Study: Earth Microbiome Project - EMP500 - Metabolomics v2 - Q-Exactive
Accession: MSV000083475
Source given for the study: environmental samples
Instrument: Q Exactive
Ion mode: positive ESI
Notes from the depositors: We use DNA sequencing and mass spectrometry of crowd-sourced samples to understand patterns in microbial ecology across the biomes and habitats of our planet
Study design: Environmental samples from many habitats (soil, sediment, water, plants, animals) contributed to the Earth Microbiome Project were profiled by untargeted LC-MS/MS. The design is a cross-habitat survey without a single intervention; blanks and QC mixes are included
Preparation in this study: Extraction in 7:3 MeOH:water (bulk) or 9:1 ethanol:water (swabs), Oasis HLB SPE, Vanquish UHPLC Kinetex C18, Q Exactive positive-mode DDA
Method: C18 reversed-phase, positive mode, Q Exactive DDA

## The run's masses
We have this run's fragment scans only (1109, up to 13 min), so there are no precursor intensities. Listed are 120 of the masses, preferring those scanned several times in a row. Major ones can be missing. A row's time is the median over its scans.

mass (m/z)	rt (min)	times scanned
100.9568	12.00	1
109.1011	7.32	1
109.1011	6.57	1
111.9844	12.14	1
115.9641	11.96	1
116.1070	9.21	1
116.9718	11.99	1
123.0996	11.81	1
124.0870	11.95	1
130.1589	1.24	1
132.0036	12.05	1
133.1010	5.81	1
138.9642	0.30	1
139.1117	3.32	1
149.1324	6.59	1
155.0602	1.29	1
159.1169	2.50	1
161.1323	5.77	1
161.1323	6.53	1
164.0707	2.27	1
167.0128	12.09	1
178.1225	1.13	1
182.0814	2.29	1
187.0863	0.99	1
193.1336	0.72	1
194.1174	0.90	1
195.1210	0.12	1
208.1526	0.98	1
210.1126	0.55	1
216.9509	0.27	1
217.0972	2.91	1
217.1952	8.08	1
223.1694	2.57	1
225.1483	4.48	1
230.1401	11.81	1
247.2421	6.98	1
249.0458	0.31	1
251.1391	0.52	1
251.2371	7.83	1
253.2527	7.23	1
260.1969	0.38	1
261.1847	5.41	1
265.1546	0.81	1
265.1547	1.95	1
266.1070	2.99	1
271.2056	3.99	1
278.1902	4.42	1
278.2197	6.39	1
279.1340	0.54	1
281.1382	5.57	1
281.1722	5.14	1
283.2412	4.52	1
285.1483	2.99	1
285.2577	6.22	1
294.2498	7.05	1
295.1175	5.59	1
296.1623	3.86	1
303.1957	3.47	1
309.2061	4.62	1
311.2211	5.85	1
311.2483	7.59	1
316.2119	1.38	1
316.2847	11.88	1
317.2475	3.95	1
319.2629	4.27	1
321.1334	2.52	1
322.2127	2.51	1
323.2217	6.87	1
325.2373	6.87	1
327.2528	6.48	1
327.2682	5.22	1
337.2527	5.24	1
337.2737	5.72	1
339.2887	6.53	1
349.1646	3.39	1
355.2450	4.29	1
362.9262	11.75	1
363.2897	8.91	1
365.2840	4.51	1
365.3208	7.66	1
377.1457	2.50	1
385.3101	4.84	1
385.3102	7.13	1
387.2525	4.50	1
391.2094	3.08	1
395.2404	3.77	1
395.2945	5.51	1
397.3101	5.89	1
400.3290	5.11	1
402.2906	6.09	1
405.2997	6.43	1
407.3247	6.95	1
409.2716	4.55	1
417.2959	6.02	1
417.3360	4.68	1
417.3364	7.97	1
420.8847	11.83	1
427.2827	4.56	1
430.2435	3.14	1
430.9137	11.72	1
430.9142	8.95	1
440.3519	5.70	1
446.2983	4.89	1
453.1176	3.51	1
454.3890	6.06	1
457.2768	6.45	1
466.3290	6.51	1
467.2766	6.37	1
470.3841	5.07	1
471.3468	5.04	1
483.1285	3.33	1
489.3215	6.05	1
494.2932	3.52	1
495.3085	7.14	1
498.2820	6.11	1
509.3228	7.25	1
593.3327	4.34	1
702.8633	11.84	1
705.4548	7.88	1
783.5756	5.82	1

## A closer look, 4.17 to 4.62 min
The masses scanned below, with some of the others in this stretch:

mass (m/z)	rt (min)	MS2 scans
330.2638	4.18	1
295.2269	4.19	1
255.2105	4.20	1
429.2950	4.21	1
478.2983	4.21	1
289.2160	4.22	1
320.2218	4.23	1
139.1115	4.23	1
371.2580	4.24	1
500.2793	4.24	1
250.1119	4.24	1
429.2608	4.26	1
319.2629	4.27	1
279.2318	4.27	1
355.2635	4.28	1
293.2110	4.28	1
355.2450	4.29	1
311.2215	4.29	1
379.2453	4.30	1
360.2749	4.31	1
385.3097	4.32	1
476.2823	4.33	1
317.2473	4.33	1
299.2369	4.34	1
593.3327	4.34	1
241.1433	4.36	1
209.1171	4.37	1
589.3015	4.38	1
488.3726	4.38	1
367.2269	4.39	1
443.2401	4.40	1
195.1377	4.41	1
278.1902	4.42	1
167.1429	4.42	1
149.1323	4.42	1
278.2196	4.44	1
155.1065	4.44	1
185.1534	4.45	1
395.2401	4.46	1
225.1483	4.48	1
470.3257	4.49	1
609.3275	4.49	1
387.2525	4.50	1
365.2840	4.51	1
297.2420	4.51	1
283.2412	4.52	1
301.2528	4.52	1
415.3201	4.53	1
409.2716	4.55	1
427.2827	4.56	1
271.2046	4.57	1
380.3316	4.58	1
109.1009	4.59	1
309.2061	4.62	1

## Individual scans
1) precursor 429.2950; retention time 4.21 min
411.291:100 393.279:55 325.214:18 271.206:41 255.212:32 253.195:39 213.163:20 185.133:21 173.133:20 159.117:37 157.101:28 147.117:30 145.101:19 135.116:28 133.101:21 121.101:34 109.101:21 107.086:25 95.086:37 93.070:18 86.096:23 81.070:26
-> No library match. No confident formula. Low-mass fragments fit 173.133 C13H17+, 159.117 C12H15+, 157.101 C12H13+, 147.117 C11H15+, 145.101 C11H13+, 135.116 C10H15+, 133.101 C10H13+, 109.101 C8H13+, 107.086 C8H11+, 95.086 C7H11+, 93.070 C7H9+, 86.096 C5H12N+, 81.070 C6H9+.

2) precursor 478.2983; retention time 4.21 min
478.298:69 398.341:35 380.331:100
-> Ion formula probably C27H44NO4S+.
Peak assignments:
478.298: precursor
398.341: C27H44NO+
380.331: C27H42N+

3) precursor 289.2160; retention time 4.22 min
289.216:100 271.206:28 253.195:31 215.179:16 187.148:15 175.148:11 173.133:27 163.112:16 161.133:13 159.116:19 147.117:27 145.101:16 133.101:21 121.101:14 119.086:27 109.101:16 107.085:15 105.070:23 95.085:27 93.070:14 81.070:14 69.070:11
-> C19H29O2+; most likely C19H28O2 as [M+H]+. No structure assigned.
Peak assignments:
289.216: precursor
271.206: C19H27O+
253.195: C19H25+
215.179: C16H23+
187.148: C14H19+
175.148: C13H19+
173.133: C13H17+
163.112: C11H15O+
161.133: C12H17+
159.116: C12H15+
147.117: C11H15+
145.101: C11H13+
133.101: C10H13+
119.086: C9H11+
109.101: C8H13+
107.085: C8H11+
105.070: C8H9+
95.085: C7H11+
93.070: C7H9+
81.070: C6H9+
69.070: C5H9+
Chance of each structure for C19H28O2 [M+H]+:
Dehydroepiandrosterone, CC12CCC3C(CC=C4CC(O)CCC43C)C1CCC2=O 11%
CC12CCC3C(CCC4=CCC(O)CC43C)C1CCC2=O 7%
something else 82%

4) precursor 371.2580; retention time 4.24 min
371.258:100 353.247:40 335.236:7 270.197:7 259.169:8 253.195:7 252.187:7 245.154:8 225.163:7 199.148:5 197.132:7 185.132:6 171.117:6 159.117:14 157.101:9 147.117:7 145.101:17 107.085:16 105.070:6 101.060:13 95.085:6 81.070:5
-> The ion is C24H35O3+.
Peak assignments:
371.258: precursor
353.247: C24H33O2+
335.236: C24H31O+
270.197: C19H26O+•
259.169: C17H23O2+
253.195: C19H25+
252.187: C19H24+•
245.154: C16H21O2+
225.163: C17H21+
199.148: C15H19+
197.132: C15H17+
185.132: C14H17+
171.117: C13H15+
159.117: C12H15+
157.101: C12H13+
147.117: C11H15+
145.101: C11H13+
107.085: C8H11+
105.070: C8H9+
101.060: C5H9O2+
95.085: C7H11+
81.070: C6H9+

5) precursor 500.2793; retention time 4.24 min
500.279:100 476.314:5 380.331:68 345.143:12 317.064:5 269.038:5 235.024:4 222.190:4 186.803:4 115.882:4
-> Ion formula probably C27H43NNaO4S+. This ion alone may not settle the call.

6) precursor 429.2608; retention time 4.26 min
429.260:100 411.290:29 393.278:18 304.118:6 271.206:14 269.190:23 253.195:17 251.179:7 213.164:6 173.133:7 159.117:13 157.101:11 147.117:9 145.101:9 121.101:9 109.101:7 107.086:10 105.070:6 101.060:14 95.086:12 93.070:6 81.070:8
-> C24H38NaO5+; most likely C24H38O5 as [M+Na]+. No structure assigned.
Peak assignments:
429.260: precursor
271.206: C19H27O+
269.190: C19H25O+
253.195: C19H25+
213.164: C16H21+
173.133: C13H17+
159.117: C12H15+
157.101: C12H13+
147.117: C11H15+
145.101: C11H13+
109.101: C8H13+
107.086: C8H11+
105.070: C8H9+
101.060: C5H9O2+
95.086: C7H11+
93.070: C7H9+
81.070: C6H9+
Chance of each structure for C24H38O5 [M+Na]+:
3-alpha-7-beta-12-keto, CC(CCC(=O)O)C1CCC2C3C(O)CC4CC(O)CCC4(C)C3CC(=O)C12C 14%
something else 86%

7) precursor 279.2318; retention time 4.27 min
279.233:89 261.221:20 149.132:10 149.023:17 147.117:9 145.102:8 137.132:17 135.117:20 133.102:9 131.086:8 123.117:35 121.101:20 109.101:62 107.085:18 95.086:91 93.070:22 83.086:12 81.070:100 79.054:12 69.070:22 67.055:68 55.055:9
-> The ion is C18H31O2+. Likely class: Fatty Acyls.
Peak assignments:
279.233: precursor
261.221: C18H29O+
149.132: C11H17+
147.117: C11H15+
145.102: C11H13+
137.132: C10H17+
135.117: C10H15+
133.102: C10H13+
131.086: C10H11+
123.117: C9H15+
109.101: C8H13+
107.085: C8H11+
95.086: C7H11+
93.070: C7H9+
83.086: C6H11+
81.070: C6H9+
79.054: C6H7+
69.070: C5H9+
67.055: C5H7+
55.055: C4H7+

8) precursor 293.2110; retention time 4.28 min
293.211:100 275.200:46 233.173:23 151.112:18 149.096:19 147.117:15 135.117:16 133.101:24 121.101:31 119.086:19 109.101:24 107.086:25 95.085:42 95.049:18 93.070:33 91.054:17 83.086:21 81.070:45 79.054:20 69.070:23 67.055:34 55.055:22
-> The ion is C18H29O3+. Likely class: Fatty Acyls.
Peak assignments:
293.211: precursor
275.200: C18H27O2+
151.112: C10H15O+
149.096: C10H13O+
147.117: C11H15+
135.117: C10H15+
133.101: C10H13+
119.086: C9H11+
109.101: C8H13+
107.086: C8H11+
95.085: C7H11+
95.049: C6H7O+
93.070: C7H9+
91.054: C7H7+
83.086: C6H11+
81.070: C6H9+
79.054: C6H7+
69.070: C5H9+
67.055: C5H7+
55.055: C4H7+

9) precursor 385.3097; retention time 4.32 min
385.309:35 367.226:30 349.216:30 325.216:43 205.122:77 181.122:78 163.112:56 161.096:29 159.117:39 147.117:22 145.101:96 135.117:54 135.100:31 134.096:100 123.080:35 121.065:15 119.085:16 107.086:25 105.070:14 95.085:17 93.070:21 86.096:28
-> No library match. No confident formula. Low-mass fragments fit 163.112 C11H15O+, 159.117 C12H15+, 147.117 C11H15+, 145.101 C11H13+, 135.117 C10H15+, 134.096 C9H12N+, 123.080 C8H11O+, 121.065 C8H9O+, 119.085 C9H11+, 107.086 C8H11+, 105.070 C8H9+, 95.085 C7H11+, 93.070 C7H9+, 86.096 C5H12N+.

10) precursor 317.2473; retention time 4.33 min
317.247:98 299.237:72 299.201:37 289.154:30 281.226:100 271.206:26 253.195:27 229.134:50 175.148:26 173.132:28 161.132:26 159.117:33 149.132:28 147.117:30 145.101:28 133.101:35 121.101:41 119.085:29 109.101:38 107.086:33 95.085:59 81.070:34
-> The ion is C21H33O2+. Likely class: Steroids and steroid derivatives.
Peak assignments:
317.247: precursor
299.237: C21H31O+
281.226: C21H29+
271.206: C19H27O+
253.195: C19H25+
175.148: C13H19+
173.132: C13H17+
161.132: C12H17+
159.117: C12H15+
149.132: C11H17+
147.117: C11H15+
145.101: C11H13+
133.101: C10H13+
119.085: C9H11+
109.101: C8H13+
107.086: C8H11+
95.085: C7H11+
81.070: C6H9+
Chance of each structure for C21H32O2 [M+H]+:
pregnenolone, CC(=O)C1CCC2C3CC=C4CC(O)CCC4(C)C3CCC12C 17%
CCC1=CCC2C3CC=C4CC(O)CC(O)C4(C)C3CCC12C 10%
CC12CCC3C(CC=C4CC(O)CCC43C)C1CCC2=CCO 7%
something else 66%

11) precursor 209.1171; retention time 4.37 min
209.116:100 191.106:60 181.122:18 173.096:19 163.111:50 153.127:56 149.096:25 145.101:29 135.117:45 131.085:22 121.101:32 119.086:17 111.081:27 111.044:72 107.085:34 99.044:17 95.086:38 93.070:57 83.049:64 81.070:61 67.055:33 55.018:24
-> The ion is C12H17O3+.
Peak assignments:
209.116: precursor
191.106: C12H15O2+
181.122: C11H17O2+
173.096: C12H13O+
163.111: C11H15O+
153.127: C10H17O+
149.096: C10H13O+
145.101: C11H13+
135.117: C10H15+
131.085: C10H11+
119.086: C9H11+
111.081: C7H11O+
111.044: C6H7O2+
107.085: C8H11+
99.044: C5H7O2+
95.086: C7H11+
93.070: C7H9+
83.049: C5H7O+
81.070: C6H9+
67.055: C5H7+
55.018: C3H3O+

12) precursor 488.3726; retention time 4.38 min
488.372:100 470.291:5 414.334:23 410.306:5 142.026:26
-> Ion formula probably C30H50NO4+. This scan alone may not settle the call.
Peak assignments:
488.372: precursor
410.306: C27H40NO2+
142.026: C6H6O4+•

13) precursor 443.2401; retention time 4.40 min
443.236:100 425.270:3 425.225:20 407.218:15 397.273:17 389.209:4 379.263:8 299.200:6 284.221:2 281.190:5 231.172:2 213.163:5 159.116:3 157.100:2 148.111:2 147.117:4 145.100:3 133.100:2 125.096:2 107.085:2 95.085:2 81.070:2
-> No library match. No confident formula. Losses from the precursor: 2 H2O to 407.218, 3 H2O to 389.209. Low-mass fragments fit 159.116 C12H15+, 147.117 C11H15+, 125.096 C8H13O+, 107.085 C8H11+, 95.085 C7H11+, 81.070 C6H9+.

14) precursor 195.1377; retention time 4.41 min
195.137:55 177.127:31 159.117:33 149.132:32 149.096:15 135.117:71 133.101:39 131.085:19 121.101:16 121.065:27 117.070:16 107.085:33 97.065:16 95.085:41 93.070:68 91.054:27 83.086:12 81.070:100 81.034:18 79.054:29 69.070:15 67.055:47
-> The ion is C12H19O2+.
Peak assignments:
195.137: precursor
177.127: C12H17O+
159.117: C12H15+
149.132: C11H17+
149.096: C10H13O+
135.117: C10H15+
133.101: C10H13+
131.085: C10H11+
121.065: C8H9O+
117.070: C9H9+
107.085: C8H11+
97.065: C6H9O+
95.085: C7H11+
93.070: C7H9+
91.054: C7H7+
83.086: C6H11+
81.070: C6H9+
81.034: C5H5O+
79.054: C6H7+
69.070: C5H9+
67.055: C5H7+

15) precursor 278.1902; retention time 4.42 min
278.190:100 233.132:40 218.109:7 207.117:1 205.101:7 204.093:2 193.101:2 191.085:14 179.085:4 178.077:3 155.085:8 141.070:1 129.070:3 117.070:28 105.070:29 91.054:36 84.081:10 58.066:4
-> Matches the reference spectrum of Amitriptyline. Formula C20H23N, ion [M+H]+, structure C(CCN(C)C)=C1c2ccccc2CCc2ccccc21.
Peak assignments:
278.190: precursor
233.132: C18H17+
218.109: C17H14+•
207.117: C16H15+ from *C=C1c2ccccc2CCc2ccccc21
205.101: C16H13+ from *C=C1c2ccccc2CCc2ccccc21
193.101: C15H13+
191.085: C15H11+
179.085: C14H11+
155.085: C12H11+
141.070: C11H9+
129.070: C10H9+
117.070: C9H9+
105.070: C8H9+
91.054: C7H7+ benzyl/tropylium
84.081: C5H10N+
58.066: C3H8N+ dimethyliminium

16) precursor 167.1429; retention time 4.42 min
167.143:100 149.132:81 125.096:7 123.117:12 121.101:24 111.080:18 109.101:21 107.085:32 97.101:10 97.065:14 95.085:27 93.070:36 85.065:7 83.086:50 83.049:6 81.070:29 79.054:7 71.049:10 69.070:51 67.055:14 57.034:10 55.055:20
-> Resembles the [M+H-2H2O]+ spectrum of 12-Hydroxy lauric acid (O=C(O)CCCCCCCCCCCO, m/z 181.1587); the precursor differs by -CH2. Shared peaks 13, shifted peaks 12. That gives C11H19O+.
Peak assignments:
167.143: precursor
149.132: C11H17+
125.096: C8H13O+
123.117: C9H15+
111.080: C7H11O+
109.101: C8H13+
107.085: C8H11+
97.101: C7H13+
97.065: C6H9O+
95.085: C7H11+
93.070: C7H9+
85.065: C5H9O+
83.086: C6H11+
83.049: C5H7O+
81.070: C6H9+
79.054: C6H7+
71.049: C4H7O+
69.070: C5H9+
67.055: C5H7+
57.034: C3H5O+
55.055: C4H7+

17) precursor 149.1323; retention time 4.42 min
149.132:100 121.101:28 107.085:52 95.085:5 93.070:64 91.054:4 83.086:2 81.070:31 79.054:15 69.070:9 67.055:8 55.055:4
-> The ion is C11H17+.
Peak assignments:
149.132: precursor
107.085: C8H11+
95.085: C7H11+
93.070: C7H9+
91.054: C7H7+
81.070: C6H9+
79.054: C6H7+
69.070: C5H9+
67.055: C5H7+
55.055: C4H7+

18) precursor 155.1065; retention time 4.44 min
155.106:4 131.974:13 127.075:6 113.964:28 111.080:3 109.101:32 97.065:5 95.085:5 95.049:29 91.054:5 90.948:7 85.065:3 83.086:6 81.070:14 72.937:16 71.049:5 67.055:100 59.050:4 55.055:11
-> C9H15O2+; most likely C9H14O2 as [M+H]+. No structure assigned.
Peak assignments:
155.106: precursor
127.075: C7H11O2+
109.101: C8H13+
97.065: C6H9O+
95.085: C7H11+
95.049: C6H7O+
91.054: C7H7+
83.086: C6H11+
81.070: C6H9+
71.049: C4H7O+
67.055: C5H7+
59.050: C3H7O+
55.055: C4H7+

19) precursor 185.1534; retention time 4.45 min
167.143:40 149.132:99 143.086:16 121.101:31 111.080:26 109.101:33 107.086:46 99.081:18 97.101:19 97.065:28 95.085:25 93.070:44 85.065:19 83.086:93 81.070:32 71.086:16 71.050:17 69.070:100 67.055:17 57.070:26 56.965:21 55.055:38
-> Likely delta-Undecalactone, CCCCCCC1CCCC(=O)O1 or a close isomer (C11H20O2, [M+H]+).
Peak assignments:
167.143: C11H19O+
149.132: C11H17+
111.080: C7H11O+
109.101: C8H13+
107.086: C8H11+
99.081: C6H11O+
97.101: C7H13+
97.065: C6H9O+
95.085: C7H11+
93.070: C7H9+
85.065: C5H9O+
83.086: C6H11+
81.070: C6H9+
71.086: C5H11+
71.050: C4H7O+
69.070: C5H9+
67.055: C5H7+
57.070: C4H9+
55.055: C4H7+
Chance of each structure:
delta-Undecalactone, CCCCCCC1CCCC(=O)O1 as [M+H]+ 15%
11-hydroxyundecanoic acid, O=C(O)CCCCCCCCCCO as [M+H-H2O]+ 6%
CCCCCCC1(C)CCC(=O)O1 as [M+H]+ 4%
something else 75%

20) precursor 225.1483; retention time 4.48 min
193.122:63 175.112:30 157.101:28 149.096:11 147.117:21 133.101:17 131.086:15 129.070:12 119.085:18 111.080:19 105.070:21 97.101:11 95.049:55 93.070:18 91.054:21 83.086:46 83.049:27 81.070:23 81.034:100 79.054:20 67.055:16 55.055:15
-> C13H21O3+; most likely C13H20O3 as [M+H]+. No structure assigned.
Peak assignments:
193.122: C12H17O2+
175.112: C12H15O+
157.101: C12H13+
149.096: C10H13O+
147.117: C11H15+
133.101: C10H13+
131.086: C10H11+
129.070: C10H9+
119.085: C9H11+
111.080: C7H11O+
105.070: C8H9+
97.101: C7H13+
95.049: C6H7O+
93.070: C7H9+
91.054: C7H7+
83.086: C6H11+
83.049: C5H7O+
81.070: C6H9+
81.034: C5H5O+
79.054: C6H7+
67.055: C5H7+
55.055: C4H7+
Chance of each structure for C13H20O3 [M+H]+:
methyl 8-(furan-2-yl)octanoate, COC(=O)CCCCCCCc1ccco1 18%
something else 82%

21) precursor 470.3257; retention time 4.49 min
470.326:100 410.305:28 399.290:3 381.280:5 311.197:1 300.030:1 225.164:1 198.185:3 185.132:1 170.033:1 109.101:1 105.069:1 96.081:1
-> Ion formula probably C29H44NO4+.
Peak assignments:
470.326: precursor
410.305: C27H40NO2+
399.290: C26H39O3+
381.280: C26H37O2+
198.185: C12H24NO+
185.132: C14H17+

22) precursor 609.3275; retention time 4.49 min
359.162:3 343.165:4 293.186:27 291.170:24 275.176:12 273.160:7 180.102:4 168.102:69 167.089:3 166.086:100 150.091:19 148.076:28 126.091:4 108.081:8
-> C33H45N4O7+; most likely C33H44N4O7 as [M+H]+. No structure assigned.
Peak assignments:
343.165: C19H23N2O4+
293.186: C16H25N2O3+
291.170: C16H23N2O3+
273.160: C16H21N2O2+
180.102: C10H14NO2+
168.102: C9H14NO2+
166.086: C9H12NO2+
150.091: C9H12NO+
148.076: C9H10NO+
108.081: C7H10N+
Chance of each structure for C33H44N4O7 [M+H]+:
CCC1=C(C)C(Cc2[nH]c(Cc3[nH]c(CC4NC(=O)C(C)=C4CCO)c(C)c3CCC(=O)O)c(CCC(=O)O)c2C)NC1=O 10%
something else 90%

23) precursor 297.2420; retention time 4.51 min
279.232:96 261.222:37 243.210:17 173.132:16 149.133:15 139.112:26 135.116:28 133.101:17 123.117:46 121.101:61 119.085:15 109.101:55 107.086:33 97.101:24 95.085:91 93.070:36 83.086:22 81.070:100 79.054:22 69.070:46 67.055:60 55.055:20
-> The ion is C18H33O3+.
Peak assignments:
279.232: C18H31O2+
261.222: C18H29O+
243.210: C18H27+
149.133: C11H17+
139.112: C9H15O+
135.116: C10H15+
133.101: C10H13+
123.117: C9H15+
119.085: C9H11+
109.101: C8H13+
107.086: C8H11+
97.101: C7H13+
95.085: C7H11+
93.070: C7H9+
83.086: C6H11+
81.070: C6H9+
79.054: C6H7+
69.070: C5H9+
67.055: C5H7+
55.055: C4H7+

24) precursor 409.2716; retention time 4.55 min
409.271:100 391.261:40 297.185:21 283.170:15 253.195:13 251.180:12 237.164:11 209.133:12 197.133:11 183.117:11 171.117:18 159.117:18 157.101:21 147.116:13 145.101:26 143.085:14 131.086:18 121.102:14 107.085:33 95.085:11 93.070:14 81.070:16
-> Ion formula probably C25H38NaO3+.
Peak assignments:
409.271: precursor
391.261: C25H36NaO2+
297.185: C20H25O2+
283.170: C19H23O2+
253.195: C19H25+
251.180: C19H23+
237.164: C18H21+
209.133: C16H17+
197.133: C15H17+
183.117: C14H15+
171.117: C13H15+
159.117: C12H15+
157.101: C12H13+
147.116: C11H15+
145.101: C11H13+
143.085: C11H11+
131.086: C10H11+
107.085: C8H11+
95.085: C7H11+
93.070: C7H9+
81.070: C6H9+

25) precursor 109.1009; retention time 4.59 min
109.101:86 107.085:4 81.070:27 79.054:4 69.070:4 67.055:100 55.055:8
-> The ion is C8H13+.
Peak assignments:
109.101: precursor
81.070: C6H9+
79.054: C6H7+
69.070: C5H9+
67.055: C5H7+
55.055: C4H7+

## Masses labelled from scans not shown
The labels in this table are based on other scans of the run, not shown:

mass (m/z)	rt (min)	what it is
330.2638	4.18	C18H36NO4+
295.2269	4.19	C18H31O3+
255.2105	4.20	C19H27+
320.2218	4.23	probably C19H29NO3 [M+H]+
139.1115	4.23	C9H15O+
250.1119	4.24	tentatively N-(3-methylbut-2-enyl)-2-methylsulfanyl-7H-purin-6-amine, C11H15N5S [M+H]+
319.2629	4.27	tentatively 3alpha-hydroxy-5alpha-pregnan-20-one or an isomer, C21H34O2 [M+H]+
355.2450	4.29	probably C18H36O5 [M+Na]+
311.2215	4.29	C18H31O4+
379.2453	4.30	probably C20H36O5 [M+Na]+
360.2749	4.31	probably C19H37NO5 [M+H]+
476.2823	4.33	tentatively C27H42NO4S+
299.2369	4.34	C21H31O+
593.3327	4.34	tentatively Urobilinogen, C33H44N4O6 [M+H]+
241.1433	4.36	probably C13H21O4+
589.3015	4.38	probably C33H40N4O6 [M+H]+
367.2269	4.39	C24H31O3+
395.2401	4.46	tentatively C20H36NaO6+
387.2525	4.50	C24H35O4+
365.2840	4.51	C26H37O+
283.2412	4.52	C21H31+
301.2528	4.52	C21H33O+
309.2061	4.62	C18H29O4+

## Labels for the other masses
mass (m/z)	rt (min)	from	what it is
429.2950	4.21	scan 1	unlabelled
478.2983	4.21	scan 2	tentatively C27H44NO4S+
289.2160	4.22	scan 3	probably C19H28O2 [M+H]+
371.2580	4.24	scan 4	C24H35O3+
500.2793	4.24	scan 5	tentatively C27H43NNaO4S+
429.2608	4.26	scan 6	probably C24H38O5 [M+Na]+
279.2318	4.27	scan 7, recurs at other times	C18H31O2+ (perhaps background, or a peak's tail)
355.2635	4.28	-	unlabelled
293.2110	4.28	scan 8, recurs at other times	C18H29O3+ (perhaps background, or a peak's tail)
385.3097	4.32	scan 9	unlabelled
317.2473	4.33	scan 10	C21H33O2+
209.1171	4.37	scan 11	C12H17O3+
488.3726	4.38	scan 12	tentatively C30H50NO4+
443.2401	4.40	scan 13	unlabelled
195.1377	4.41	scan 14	C12H19O2+
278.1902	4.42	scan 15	putatively Amitriptyline, C20H23N [M+H]+
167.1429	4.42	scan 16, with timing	probably [M+H-H2O]+ of the molecule that gives 185.1534 (likely delta-Undecalactone or an isomer)
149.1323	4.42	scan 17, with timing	probably [M+H-2H2O]+ of the molecule that gives 185.1534 (likely delta-Undecalactone or an isomer)
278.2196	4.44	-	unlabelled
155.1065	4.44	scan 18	probably C9H14O2 [M+H]+
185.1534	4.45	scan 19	likely delta-Undecalactone or an isomer, C11H20O2 [M+H]+
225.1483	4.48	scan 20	probably C13H20O3 [M+H]+
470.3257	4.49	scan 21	tentatively C29H44NO4+
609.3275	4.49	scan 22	probably C33H44N4O7 [M+H]+
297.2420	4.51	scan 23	C18H33O3+
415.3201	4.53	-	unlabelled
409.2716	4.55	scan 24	tentatively C25H38NaO3+
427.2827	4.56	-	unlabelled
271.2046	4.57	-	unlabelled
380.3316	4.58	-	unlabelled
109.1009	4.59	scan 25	C8H13+

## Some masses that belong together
- At 4.45 min, 3 masses probably come from one molecule, likely delta-Undecalactone or an isomer (C11H20O2): 185.1534 [M+H]+, 167.1429 [M+H-H2O]+ and 149.1323 [M+H-2H2O]+.